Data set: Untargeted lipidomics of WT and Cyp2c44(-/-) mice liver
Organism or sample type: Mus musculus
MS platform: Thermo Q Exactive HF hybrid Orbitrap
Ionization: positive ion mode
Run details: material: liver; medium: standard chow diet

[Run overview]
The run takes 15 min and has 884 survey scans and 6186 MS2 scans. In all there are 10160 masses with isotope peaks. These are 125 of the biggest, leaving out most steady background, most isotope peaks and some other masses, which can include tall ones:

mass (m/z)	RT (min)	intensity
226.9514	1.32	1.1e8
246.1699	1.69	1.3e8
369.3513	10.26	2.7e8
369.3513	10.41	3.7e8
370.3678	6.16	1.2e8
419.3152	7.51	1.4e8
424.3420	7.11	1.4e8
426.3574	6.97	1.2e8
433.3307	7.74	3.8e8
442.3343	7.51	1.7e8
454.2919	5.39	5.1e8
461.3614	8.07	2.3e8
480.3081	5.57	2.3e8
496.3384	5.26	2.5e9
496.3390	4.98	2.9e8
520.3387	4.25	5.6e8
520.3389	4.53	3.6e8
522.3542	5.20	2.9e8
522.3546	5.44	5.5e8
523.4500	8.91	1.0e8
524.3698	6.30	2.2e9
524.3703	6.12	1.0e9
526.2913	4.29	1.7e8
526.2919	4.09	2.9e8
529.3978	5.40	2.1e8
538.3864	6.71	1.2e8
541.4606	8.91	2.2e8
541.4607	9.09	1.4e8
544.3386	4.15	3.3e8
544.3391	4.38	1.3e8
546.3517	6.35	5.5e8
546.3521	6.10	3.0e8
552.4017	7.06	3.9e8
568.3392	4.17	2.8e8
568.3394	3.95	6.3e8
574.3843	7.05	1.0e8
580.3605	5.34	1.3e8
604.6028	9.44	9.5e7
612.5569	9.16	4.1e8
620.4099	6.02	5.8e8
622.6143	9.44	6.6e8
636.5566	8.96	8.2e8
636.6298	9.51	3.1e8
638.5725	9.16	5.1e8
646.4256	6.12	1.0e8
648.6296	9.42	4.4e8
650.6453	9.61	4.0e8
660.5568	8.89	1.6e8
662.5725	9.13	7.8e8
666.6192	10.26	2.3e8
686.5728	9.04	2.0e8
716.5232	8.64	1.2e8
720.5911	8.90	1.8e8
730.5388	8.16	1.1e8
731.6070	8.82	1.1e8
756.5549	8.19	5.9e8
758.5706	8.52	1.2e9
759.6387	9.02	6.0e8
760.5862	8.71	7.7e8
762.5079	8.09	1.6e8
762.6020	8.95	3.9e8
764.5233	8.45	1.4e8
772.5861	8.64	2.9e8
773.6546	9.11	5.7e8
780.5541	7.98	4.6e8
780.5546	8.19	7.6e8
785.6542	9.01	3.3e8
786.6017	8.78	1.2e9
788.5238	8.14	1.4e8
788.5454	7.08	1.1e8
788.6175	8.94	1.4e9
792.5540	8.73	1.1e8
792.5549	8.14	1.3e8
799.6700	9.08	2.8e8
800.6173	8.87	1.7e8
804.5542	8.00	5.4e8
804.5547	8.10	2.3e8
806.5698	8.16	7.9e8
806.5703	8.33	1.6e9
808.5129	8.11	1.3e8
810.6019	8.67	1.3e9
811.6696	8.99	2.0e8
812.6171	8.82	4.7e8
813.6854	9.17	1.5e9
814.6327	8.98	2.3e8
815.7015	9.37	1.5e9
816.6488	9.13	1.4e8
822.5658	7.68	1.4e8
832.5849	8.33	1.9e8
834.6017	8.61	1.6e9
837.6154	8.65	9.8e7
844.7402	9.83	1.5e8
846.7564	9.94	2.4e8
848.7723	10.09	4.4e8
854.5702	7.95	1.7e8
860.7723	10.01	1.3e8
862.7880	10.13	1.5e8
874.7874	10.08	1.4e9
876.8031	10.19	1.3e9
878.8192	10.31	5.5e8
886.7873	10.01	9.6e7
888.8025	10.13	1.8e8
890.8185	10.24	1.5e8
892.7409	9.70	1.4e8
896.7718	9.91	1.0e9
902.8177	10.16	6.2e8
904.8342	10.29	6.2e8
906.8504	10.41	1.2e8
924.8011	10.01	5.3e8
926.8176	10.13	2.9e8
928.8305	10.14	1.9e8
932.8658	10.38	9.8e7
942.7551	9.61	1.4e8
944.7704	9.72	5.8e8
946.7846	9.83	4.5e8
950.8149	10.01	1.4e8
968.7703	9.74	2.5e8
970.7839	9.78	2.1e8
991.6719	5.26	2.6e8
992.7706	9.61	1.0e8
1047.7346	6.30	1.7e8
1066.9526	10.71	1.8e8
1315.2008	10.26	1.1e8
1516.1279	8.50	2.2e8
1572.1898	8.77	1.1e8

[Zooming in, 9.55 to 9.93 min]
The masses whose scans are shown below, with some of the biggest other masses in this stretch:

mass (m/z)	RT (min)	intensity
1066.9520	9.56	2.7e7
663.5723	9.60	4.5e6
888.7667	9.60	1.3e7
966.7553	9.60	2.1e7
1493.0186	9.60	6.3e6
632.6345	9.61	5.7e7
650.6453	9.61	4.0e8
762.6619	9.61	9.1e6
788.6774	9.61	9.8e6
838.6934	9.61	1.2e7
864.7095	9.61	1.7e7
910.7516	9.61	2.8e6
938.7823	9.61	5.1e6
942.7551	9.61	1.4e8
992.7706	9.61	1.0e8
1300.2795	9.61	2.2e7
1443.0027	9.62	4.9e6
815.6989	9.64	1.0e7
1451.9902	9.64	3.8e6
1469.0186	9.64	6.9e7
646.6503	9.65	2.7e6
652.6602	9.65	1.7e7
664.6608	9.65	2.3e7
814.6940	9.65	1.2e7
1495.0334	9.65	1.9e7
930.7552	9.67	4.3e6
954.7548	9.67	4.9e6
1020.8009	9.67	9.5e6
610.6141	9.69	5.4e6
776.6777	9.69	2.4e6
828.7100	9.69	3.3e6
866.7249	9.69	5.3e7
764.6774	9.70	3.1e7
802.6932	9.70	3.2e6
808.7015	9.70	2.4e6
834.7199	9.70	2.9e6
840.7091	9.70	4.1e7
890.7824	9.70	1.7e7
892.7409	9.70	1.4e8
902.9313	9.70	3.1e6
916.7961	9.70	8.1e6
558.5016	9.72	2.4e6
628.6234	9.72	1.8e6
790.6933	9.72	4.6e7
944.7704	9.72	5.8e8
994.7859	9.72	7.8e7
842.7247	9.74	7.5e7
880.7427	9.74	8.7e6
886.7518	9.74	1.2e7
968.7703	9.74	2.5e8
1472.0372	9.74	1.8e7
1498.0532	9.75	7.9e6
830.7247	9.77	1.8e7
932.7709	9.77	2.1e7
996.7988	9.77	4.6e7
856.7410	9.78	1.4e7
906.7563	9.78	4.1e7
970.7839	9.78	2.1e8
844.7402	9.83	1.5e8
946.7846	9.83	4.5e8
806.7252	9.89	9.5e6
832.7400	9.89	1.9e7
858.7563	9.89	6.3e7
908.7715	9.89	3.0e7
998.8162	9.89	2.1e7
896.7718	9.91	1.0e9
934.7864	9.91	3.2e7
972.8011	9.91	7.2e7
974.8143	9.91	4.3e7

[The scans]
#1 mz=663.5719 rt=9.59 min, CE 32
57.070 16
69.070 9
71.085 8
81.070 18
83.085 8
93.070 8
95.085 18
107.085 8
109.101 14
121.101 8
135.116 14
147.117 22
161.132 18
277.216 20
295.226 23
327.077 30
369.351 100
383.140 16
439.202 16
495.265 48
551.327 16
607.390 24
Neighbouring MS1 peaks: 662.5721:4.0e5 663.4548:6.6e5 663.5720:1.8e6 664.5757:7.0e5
Likely formula C45H74O3 ([M+H]+, ion C45H75O3+). Confidence 0.91. Class: Steroids and steroid derivatives.
Candidates for C45H74O3 [M+H]+, with the chance of each: CCCCCCCc1ccc(CCCCCCC(=O)OC2CCC3(C)C(=CCC4C3CCC3(C)C(C(C)CCCC(C)C)CCC43)C2)o1 0.10; CCCCCc1ccc(CCCCCCCCC(=O)OC2CCC3(C)C(=CCC4C3CCC3(C)C(C(C)CCCC(C)C)CCC43)C2)o1 0.05; CCCCCc1oc(CCCCCCC(=O)OC2CCC3(C)C(=CCC4C3CCC3(C)C(C(C)CCCC(C)C)CCC43)C2)c(C)c1C 0.04; not listed 0.81
Peak formulas, by exact mass: 57.070: C4H9+; 69.070: C5H9+; 71.085: C5H11+; 81.070: C6H9+; 83.085: C6H11+; 93.070: C7H9+; 95.085: C7H11+; 107.085: C8H11+; 109.101: C8H13+; 135.116: C10H15+; 147.117: C11H15+; 161.132: C12H17+; 277.216: C18H29O2+; 295.226: C18H31O3+; 369.351: C27H45+

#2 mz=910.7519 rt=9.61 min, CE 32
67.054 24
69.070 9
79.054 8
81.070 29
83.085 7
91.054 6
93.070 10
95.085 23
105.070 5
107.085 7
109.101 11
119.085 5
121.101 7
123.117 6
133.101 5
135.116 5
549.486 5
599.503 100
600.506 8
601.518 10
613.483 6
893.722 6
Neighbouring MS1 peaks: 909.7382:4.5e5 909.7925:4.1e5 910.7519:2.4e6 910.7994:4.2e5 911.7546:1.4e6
Tentative composition C57H100NO7+.
Peak formulas, by exact mass: 67.054: C5H7+; 69.070: C5H9+; 79.054: C6H7+; 81.070: C6H9+; 83.085: C6H11+; 91.054: C7H7+; 93.070: C7H9+; 95.085: C7H11+; 105.070: C8H9+; 107.085: C8H11+; 109.101: C8H13+; 119.085: C9H11+; 133.101: C10H13+; 135.116: C10H15+; 549.486: C35H65O4+; 599.503: C39H67O4+; 601.518: C39H69O4+; 613.483: C39H65O5+; 893.722: C57H97O7+ (loss of NH3)

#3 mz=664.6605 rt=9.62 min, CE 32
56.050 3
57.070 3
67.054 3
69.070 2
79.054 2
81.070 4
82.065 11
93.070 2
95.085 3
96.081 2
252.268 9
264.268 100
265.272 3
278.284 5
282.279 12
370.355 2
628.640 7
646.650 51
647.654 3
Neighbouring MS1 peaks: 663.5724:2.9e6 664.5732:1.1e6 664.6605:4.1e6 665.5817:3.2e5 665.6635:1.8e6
Fragments are those of a ceramide. Mass fits Cer 18:1;O2/25:0, C43H85NO3, as [M+H]+.
Peak formulas, by exact mass: 82.065: C5H8N+; 252.268: C17H34N+; 264.268: C18H34N+; 278.284: C19H36N+; 282.279: C18H36NO+; 628.640: C43H82NO+ (loss of 2 H2O); 646.650: C43H84NO2+ (loss of H2O)

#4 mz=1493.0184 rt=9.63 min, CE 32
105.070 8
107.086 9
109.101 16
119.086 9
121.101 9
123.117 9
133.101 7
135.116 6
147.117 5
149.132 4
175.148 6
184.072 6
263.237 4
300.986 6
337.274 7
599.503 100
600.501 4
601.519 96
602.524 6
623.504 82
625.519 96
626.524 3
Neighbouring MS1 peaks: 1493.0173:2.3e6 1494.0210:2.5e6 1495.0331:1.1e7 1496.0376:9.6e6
Tentative composition C83H148NO17P2+. Much of the strong signal is not assigned to this ion.

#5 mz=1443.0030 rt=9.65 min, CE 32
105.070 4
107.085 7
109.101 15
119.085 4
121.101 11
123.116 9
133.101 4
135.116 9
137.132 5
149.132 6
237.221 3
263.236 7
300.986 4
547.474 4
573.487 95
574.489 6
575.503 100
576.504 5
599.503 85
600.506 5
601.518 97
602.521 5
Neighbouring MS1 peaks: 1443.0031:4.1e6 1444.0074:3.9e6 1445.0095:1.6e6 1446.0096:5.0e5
Tentative composition C79H146NO17P2+. Much of the strong signal is not assigned to this ion.

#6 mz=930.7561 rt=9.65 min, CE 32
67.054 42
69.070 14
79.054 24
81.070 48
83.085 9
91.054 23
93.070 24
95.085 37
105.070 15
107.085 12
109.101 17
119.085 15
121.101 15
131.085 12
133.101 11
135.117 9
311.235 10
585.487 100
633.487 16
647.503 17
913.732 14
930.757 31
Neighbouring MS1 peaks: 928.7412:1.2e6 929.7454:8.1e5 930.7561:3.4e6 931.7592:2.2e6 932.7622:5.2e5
Lipid: TG 57:10 (C60H96O6, [M+NH4]+).
Peak formulas, by exact mass: 67.054: C5H7+; 69.070: C5H9+; 79.054: C6H7+; 81.070: C6H9+; 83.085: C6H11+; 91.054: C7H7+; 93.070: C7H9+; 95.085: C7H11+; 105.070: C8H9+; 107.085: C8H11+; 109.101: C8H13+; 119.085: C9H11+; 131.085: C10H11+; 133.101: C10H13+; 135.117: C10H15+; 311.235: C22H31O+; 585.487: C38H65O4+; 633.487: C42H65O4+; 647.503: C43H67O4+; 913.732: C60H97O6+ (loss of NH3); 930.757: C60H100NO6+ (precursor)

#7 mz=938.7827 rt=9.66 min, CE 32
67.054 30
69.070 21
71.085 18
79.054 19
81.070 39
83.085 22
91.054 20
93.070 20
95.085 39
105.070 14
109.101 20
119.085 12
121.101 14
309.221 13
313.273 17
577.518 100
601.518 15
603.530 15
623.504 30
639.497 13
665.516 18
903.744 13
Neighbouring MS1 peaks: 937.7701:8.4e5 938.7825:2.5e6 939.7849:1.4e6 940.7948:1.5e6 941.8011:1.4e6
Tentative composition C57H105NNaO7+. This ion alone may not settle the call. Confidence 0.68.
Peak formulas, by exact mass: 67.054: C5H7+; 69.070: C5H9+; 71.085: C5H11+; 79.054: C6H7+; 81.070: C6H9+; 83.085: C6H11+; 91.054: C7H7+; 93.070: C7H9+; 95.085: C7H11+; 105.070: C8H9+; 109.101: C8H13+; 119.085: C9H11+; 309.221: C22H29O+; 313.273: C19H37O3+; 623.504: C39H68NaO4+; 639.497: C39H68NaO5+

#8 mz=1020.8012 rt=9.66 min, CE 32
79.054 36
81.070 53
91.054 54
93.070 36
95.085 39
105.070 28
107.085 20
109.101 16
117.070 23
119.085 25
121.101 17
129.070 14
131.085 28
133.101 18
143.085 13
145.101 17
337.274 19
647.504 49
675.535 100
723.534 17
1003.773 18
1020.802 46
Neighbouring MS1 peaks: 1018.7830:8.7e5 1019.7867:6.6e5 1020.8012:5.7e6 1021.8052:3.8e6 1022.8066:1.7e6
Likely formula C67H102O6 ([M+NH4]+, ion C67H106NO6+). Confidence 0.93. Class: Glycerolipids.
Peak formulas, by exact mass: 79.054: C6H7+; 81.070: C6H9+; 91.054: C7H7+; 93.070: C7H9+; 95.085: C7H11+; 105.070: C8H9+; 107.085: C8H11+; 109.101: C8H13+; 117.070: C9H9+; 119.085: C9H11+; 129.070: C10H9+; 131.085: C10H11+; 133.101: C10H13+; 143.085: C11H11+; 145.101: C11H13+; 337.274: C21H37O3+; 647.504: C43H67O4+; 675.535: C45H71O4+; 723.534: C49H71O4+; 1003.773: C67H103O6+ (loss of NH3); 1020.802: C67H106NO6+ (precursor)

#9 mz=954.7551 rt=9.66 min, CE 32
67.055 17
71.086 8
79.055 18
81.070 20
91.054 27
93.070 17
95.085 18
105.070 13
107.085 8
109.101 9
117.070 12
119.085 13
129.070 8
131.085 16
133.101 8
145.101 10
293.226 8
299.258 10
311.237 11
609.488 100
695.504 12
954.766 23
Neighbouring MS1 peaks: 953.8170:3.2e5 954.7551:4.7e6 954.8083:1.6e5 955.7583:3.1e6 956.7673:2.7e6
[M+NH4]+ of TG 59:12, C62H96O6 (rule-based lipid annotation).
Peak formulas, by exact mass: 67.055: C5H7+; 71.086: C5H11+; 79.055: C6H7+; 81.070: C6H9+; 91.054: C7H7+; 93.070: C7H9+; 95.085: C7H11+; 105.070: C8H9+; 107.085: C8H11+; 109.101: C8H13+; 117.070: C9H9+; 119.085: C9H11+; 129.070: C10H9+; 131.085: C10H11+; 133.101: C10H13+; 145.101: C11H13+; 293.226: C22H29+; 299.258: C18H35O3+; 311.237: C22H31O+; 609.488: C40H65O4+; 695.504: C47H67O4+

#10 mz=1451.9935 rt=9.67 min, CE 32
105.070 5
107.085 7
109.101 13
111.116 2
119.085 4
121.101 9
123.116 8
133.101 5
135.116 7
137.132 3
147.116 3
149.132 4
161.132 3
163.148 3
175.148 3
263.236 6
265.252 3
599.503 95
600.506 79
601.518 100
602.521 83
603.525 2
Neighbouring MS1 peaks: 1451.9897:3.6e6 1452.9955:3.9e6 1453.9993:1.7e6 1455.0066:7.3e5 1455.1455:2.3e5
Tentative composition C81H145O17P2+. Much of the strong signal is not assigned to this ion.

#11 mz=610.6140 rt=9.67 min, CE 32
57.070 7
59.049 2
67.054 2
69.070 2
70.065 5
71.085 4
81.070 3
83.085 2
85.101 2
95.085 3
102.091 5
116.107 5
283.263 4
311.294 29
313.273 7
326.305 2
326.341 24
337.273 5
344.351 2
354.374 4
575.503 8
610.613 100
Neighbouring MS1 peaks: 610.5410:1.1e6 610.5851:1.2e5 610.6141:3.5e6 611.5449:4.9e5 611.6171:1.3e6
Tentative composition C39H80NO3+. This ion alone may not settle the call. Confidence 0.76.
Peak formulas, by exact mass: 57.070: C4H9+; 59.049: C3H7O+; 67.054: C5H7+; 69.070: C5H9+; 70.065: C4H8N+; 71.085: C5H11+; 81.070: C6H9+; 83.085: C6H11+; 85.101: C6H13+; 95.085: C7H11+; 102.091: C5H12NO+; 116.107: C6H14NO+; 283.263: C18H35O2+; 311.294: C20H39O2+; 313.273: C19H37O3+; 326.305: C20H40NO2+; 326.341: C21H44NO+; 344.351: C21H46NO2+; 354.374: C23H48NO+; 610.613: C39H80NO3+ (precursor)

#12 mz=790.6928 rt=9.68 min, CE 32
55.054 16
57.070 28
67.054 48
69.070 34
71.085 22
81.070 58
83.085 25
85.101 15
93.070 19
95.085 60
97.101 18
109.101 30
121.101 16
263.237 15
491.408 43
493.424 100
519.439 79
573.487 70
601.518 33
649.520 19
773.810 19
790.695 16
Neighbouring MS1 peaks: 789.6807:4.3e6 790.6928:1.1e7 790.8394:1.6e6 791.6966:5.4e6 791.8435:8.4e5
triacylglycerol; TG 46:3; C49H88O6; [M+NH4]+.
Peak formulas, by exact mass: 55.054: C4H7+; 57.070: C4H9+; 67.054: C5H7+; 69.070: C5H9+; 71.085: C5H11+; 81.070: C6H9+; 83.085: C6H11+; 85.101: C6H13+; 93.070: C7H9+; 95.085: C7H11+; 97.101: C7H13+; 109.101: C8H13+; 263.237: C18H31O+; 491.408: C31H55O4+; 493.424: C31H57O4+; 519.439: C33H59O4+; 573.487: C37H65O4+; 601.518: C39H69O4+; 790.695: C49H92NO6+ (precursor)

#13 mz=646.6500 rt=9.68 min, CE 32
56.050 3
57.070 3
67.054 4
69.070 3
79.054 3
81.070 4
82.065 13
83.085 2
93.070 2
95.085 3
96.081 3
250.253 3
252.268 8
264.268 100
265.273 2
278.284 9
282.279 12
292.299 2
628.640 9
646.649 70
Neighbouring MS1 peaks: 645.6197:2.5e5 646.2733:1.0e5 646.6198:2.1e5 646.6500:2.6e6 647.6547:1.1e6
Appears at about the same time as scan 3, and together they fit one molecule, C43H85NO3, as [M+H]+ there and [M+H-H2O]+ here. That would make the ion C43H84NO2+.
Peak formulas, by exact mass: 82.065: C5H8N+; 252.268: C17H34N+; 264.268: C18H34N+; 278.284: C19H36N+; 282.279: C18H36NO+; 628.640: C43H82NO+ (loss of H2O); 646.649: C43H84NO2+ (precursor)

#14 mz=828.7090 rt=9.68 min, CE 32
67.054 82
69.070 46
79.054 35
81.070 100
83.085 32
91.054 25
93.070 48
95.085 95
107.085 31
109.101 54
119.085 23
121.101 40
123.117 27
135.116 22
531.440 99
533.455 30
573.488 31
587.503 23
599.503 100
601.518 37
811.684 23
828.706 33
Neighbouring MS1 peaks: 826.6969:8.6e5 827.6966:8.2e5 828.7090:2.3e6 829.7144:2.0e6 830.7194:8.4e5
Lipid: TG 49:5 (C52H90O6, [M+NH4]+). Sum composition; the individual chains are not resolved.
Peak formulas, by exact mass: 67.054: C5H7+; 69.070: C5H9+; 79.054: C6H7+; 81.070: C6H9+; 83.085: C6H11+; 91.054: C7H7+; 93.070: C7H9+; 95.085: C7H11+; 107.085: C8H11+; 109.101: C8H13+; 119.085: C9H11+; 135.116: C10H15+; 531.440: C34H59O4+; 533.455: C34H61O4+; 573.488: C37H65O4+; 587.503: C38H67O4+; 599.503: C39H67O4+; 601.518: C39H69O4+; 811.684: C52H91O6+ (loss of NH3); 828.706: C52H94NO6+ (precursor)

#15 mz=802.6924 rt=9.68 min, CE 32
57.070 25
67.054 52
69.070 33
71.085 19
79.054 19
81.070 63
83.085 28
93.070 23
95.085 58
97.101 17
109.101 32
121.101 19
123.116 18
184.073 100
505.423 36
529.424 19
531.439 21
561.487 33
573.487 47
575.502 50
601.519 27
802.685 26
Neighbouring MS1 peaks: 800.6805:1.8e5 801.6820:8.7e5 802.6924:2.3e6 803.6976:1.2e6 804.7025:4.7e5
Precursor ion composition C50H92NO6+; no structure assigned.
Peak formulas, by exact mass: 57.070: C4H9+; 67.054: C5H7+; 69.070: C5H9+; 71.085: C5H11+; 79.054: C6H7+; 81.070: C6H9+; 83.085: C6H11+; 93.070: C7H9+; 95.085: C7H11+; 97.101: C7H13+; 109.101: C8H13+; 505.423: C32H57O4+; 529.424: C34H57O4+; 531.439: C34H59O4+; 561.487: C36H65O4+; 573.487: C37H65O4+; 575.502: C37H67O4+; 601.519: C39H69O4+; 802.685: C50H92NO6+ (precursor)

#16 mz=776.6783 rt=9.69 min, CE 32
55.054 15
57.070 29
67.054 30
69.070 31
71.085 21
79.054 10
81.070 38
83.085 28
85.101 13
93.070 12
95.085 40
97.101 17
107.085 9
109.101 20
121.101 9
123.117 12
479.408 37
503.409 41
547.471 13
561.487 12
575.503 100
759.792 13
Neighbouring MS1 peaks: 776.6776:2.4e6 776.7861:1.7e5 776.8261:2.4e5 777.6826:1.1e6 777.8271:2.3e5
Lipid: TG 45:3 (C48H86O6, [M+NH4]+).
Peak formulas, by exact mass: 55.054: C4H7+; 57.070: C4H9+; 67.054: C5H7+; 69.070: C5H9+; 71.085: C5H11+; 79.054: C6H7+; 81.070: C6H9+; 83.085: C6H11+; 85.101: C6H13+; 93.070: C7H9+; 95.085: C7H11+; 97.101: C7H13+; 107.085: C8H11+; 109.101: C8H13+; 479.408: C30H55O4+; 503.409: C32H55O4+; 547.471: C35H63O4+; 561.487: C36H65O4+; 575.503: C37H67O4+

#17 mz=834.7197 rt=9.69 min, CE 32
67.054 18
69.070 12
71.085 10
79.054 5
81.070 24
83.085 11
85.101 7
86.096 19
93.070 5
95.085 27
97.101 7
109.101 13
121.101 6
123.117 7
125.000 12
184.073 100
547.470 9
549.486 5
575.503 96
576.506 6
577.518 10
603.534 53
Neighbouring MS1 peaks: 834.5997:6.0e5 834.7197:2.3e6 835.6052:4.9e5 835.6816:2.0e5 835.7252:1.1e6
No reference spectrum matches. No formula scored well. Small ions: 109.101 C8H13+, 97.101 C7H13+, 95.085 C7H11+, 93.070 C7H9+, 86.096 C5H12N+, 85.101 C6H13+, 83.085 C6H11+, 81.070 C6H9+, 71.085 C5H11+, 69.070 C5H9+, 67.054 C5H7+.

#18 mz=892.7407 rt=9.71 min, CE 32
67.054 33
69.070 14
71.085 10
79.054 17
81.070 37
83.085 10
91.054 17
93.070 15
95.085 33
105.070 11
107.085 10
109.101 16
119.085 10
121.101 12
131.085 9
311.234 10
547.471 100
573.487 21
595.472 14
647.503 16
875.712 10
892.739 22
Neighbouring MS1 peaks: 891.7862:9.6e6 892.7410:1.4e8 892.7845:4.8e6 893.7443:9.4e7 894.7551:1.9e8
Level 3: TG 54:8 | C57H94O6 | [M+NH4]+.
Peak formulas, by exact mass: 67.054: C5H7+; 69.070: C5H9+; 71.085: C5H11+; 79.054: C6H7+; 81.070: C6H9+; 83.085: C6H11+; 91.054: C7H7+; 93.070: C7H9+; 95.085: C7H11+; 105.070: C8H9+; 107.085: C8H11+; 109.101: C8H13+; 119.085: C9H11+; 131.085: C10H11+; 547.471: C35H63O4+; 573.487: C37H65O4+; 595.472: C39H63O4+; 647.503: C43H67O4+; 875.712: C57H95O6+ (loss of NH3); 892.739: C57H98NO6+ (precursor)

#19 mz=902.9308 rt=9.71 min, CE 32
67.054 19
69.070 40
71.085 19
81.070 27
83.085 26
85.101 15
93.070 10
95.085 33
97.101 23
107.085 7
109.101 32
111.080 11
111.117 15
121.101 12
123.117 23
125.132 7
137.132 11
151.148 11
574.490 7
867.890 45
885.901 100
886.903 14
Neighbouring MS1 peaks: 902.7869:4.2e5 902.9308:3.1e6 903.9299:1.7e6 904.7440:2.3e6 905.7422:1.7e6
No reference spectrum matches. No formula scored well. Neutral losses: NH3 to 885.901, H2O + NH3 to 867.890. Small ions: 151.148 C11H19+, 137.132 C10H17+, 125.132 C9H17+, 111.117 C8H15+, 109.101 C8H13+, 107.085 C8H11+, 97.101 C7H13+, 95.085 C7H11+, 93.070 C7H9+, 85.101 C6H13+, 83.085 C6H11+, 81.070 C6H9+, 71.085 C5H11+, 69.070 C5H9+, 67.054 C5H7+.

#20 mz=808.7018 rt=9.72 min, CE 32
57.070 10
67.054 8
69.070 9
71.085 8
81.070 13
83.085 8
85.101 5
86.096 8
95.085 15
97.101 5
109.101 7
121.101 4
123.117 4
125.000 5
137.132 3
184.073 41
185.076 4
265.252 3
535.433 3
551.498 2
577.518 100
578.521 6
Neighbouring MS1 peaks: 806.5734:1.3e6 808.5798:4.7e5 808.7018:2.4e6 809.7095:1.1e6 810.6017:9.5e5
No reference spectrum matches. No formula scored well. Small ions: 109.101 C8H13+, 95.085 C7H11+, 86.096 C5H12N+, 85.101 C6H13+, 83.085 C6H11+, 81.070 C6H9+, 71.085 C5H11+, 69.070 C5H9+, 67.054 C5H7+, 57.070 C4H9+.

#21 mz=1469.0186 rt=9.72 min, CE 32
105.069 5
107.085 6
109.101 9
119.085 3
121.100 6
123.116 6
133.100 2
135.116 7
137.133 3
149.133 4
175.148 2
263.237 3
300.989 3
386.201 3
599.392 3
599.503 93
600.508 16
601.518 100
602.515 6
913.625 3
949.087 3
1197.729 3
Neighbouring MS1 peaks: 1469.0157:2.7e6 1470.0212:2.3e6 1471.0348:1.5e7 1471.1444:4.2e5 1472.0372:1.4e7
Ion formula C81H148NO17P2+; adduct and structure open. Much of the strong signal is not assigned to this ion.

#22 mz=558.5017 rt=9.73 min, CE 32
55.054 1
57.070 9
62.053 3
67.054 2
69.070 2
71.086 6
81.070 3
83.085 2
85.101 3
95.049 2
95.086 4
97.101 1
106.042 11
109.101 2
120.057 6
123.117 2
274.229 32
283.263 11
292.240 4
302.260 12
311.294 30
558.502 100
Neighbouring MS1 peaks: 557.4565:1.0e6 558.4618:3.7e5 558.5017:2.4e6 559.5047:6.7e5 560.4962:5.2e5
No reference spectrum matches. No formula scored well. Small ions: 109.101 C8H13+, 95.086 C7H11+, 85.101 C6H13+, 83.085 C6H11+, 81.070 C6H9+, 71.086 C5H11+, 69.070 C5H9+, 57.070 C4H9+.

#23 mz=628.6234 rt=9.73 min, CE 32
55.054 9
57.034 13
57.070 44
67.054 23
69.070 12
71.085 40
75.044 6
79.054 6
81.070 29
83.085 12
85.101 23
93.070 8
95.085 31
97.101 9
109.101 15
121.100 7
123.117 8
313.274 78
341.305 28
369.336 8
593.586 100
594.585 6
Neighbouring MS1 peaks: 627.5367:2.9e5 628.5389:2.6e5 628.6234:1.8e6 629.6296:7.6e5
Likely formula C39H78O4 ([M+NH4]+, ion C39H82NO4+). Confidence 0.96. Class: Glycerolipids.
Peak formulas, by exact mass: 55.054: C4H7+; 57.034: C3H5O+; 57.070: C4H9+; 67.054: C5H7+; 69.070: C5H9+; 71.085: C5H11+; 75.044: C3H7O2+; 79.054: C6H7+; 81.070: C6H9+; 83.085: C6H11+; 85.101: C6H13+; 93.070: C7H9+; 95.085: C7H11+; 97.101: C7H13+; 109.101: C8H13+; 313.274: C19H37O3+; 341.305: C21H41O3+; 593.586: C39H77O3+ (loss of H2O + NH3)

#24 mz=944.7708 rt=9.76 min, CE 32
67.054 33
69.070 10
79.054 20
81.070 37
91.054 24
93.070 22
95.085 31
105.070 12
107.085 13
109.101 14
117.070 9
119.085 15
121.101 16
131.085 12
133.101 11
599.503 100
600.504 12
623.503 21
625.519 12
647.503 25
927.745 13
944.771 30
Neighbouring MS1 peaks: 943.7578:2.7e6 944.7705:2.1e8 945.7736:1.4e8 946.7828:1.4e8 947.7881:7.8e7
Level 3: TG 58:10 | C61H98O6 | [M+NH4]+.
Peak formulas, by exact mass: 67.054: C5H7+; 69.070: C5H9+; 79.054: C6H7+; 81.070: C6H9+; 91.054: C7H7+; 93.070: C7H9+; 95.085: C7H11+; 105.070: C8H9+; 107.085: C8H11+; 109.101: C8H13+; 117.070: C9H9+; 119.085: C9H11+; 131.085: C10H11+; 133.101: C10H13+; 599.503: C39H67O4+; 623.503: C41H67O4+; 625.519: C41H69O4+; 647.503: C43H67O4+; 927.745: C61H99O6+ (loss of NH3); 944.771: C61H102NO6+ (precursor)

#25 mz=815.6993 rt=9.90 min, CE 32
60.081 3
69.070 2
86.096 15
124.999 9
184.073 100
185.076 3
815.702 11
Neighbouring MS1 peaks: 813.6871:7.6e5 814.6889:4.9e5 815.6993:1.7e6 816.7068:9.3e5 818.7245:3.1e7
[M+H]+ of SM 42:1;O2, C47H95N2O6P. Confidence 0.94.
Peak formulas, by exact mass: 86.096: C5H12N+; 124.999: C2H6O4P+; 184.073: C5H15NO4P+; 815.702: C47H96N2O6P+ (precursor)

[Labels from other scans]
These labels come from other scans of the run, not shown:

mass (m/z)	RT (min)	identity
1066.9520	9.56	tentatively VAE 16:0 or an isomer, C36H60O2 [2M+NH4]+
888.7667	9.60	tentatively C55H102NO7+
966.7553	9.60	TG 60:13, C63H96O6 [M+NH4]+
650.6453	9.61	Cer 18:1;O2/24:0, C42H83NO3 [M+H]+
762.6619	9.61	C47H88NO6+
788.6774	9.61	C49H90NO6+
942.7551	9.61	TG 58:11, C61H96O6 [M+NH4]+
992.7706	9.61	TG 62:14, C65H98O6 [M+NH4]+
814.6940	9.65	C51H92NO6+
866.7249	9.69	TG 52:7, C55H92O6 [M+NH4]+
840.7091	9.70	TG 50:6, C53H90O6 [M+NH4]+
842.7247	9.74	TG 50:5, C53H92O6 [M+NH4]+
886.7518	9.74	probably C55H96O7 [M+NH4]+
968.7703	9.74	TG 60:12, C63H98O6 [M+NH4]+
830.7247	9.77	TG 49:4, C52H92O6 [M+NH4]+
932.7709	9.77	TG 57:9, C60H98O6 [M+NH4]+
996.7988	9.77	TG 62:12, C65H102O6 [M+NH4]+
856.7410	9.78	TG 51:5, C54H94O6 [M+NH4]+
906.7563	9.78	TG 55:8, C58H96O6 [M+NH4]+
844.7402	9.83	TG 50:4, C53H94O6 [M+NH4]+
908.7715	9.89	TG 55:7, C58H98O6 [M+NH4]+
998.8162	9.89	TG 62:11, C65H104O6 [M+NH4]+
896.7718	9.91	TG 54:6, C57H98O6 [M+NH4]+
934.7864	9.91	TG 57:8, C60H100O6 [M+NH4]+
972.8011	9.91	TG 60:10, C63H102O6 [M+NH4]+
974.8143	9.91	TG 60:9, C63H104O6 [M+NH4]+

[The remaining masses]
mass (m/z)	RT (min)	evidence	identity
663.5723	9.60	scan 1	probably C45H74O3 [M+H]+
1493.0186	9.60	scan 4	tentatively C83H148NO17P2+ (the spectrum may be mixed)
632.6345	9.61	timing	probably [M+H-H2O]+ of the molecule that gives 650.6453 (Cer 18:1;O2/24:0)
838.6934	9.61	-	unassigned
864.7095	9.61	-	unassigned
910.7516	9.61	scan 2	tentatively C57H100NO7+
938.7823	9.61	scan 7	tentatively C57H105NNaO7+
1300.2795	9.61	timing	probably [2M+H]+ of the molecule that gives 650.6453 (Cer 18:1;O2/24:0)
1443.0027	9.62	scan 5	tentatively C79H146NO17P2+ (the spectrum may be mixed)
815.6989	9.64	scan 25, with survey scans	probably an isotope peak of 814.6940, and not the ion that its scan alone suggests
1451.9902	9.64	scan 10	tentatively C81H145O17P2+ (the spectrum may be mixed)
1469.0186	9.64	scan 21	probably C81H148NO17P2+ (the spectrum may be mixed)
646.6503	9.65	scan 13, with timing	probably [M+H-H2O]+ of the molecule that gives 664.6608 (Cer 18:1;O2/25:0)
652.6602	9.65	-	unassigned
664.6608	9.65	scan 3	Cer 18:1;O2/25:0, C43H85NO3 [M+H]+
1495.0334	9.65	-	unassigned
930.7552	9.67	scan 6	TG 57:10, C60H96O6 [M+NH4]+
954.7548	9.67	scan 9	TG 59:12, C62H96O6 [M+NH4]+
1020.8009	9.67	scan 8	probably C67H102O6 [M+NH4]+
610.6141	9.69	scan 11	tentatively C39H80NO3+
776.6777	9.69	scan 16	TG 45:3, C48H86O6 [M+NH4]+
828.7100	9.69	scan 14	TG 49:5, C52H90O6 [M+NH4]+
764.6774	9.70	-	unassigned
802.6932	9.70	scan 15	C50H92NO6+
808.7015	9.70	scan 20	unassigned
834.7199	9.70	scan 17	unassigned
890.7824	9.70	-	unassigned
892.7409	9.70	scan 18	TG 54:8, C57H94O6 [M+NH4]+
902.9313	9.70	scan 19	unassigned
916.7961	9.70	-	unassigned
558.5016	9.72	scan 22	unassigned
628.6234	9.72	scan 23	probably C39H78O4 [M+NH4]+
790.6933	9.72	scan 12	TG 46:3, C49H88O6 [M+NH4]+
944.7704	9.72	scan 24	TG 58:10, C61H98O6 [M+NH4]+
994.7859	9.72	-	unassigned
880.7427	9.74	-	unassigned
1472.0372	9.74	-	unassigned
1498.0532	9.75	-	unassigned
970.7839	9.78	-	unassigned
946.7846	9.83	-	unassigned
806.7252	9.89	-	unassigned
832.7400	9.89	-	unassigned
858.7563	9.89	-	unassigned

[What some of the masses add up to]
- At 9.61 min, 3 masses probably come from one molecule, Cer 18:1;O2/24:0 (C42H83NO3): 650.6453 [M+H]+, 632.6345 [M+H-H2O]+ and 1300.2795 [2M+H]+.
- At 9.65 min, 2 masses probably come from one molecule, Cer 18:1;O2/25:0 (C43H85NO3): 664.6608 [M+H]+ and 646.6503 [M+H-H2O]+.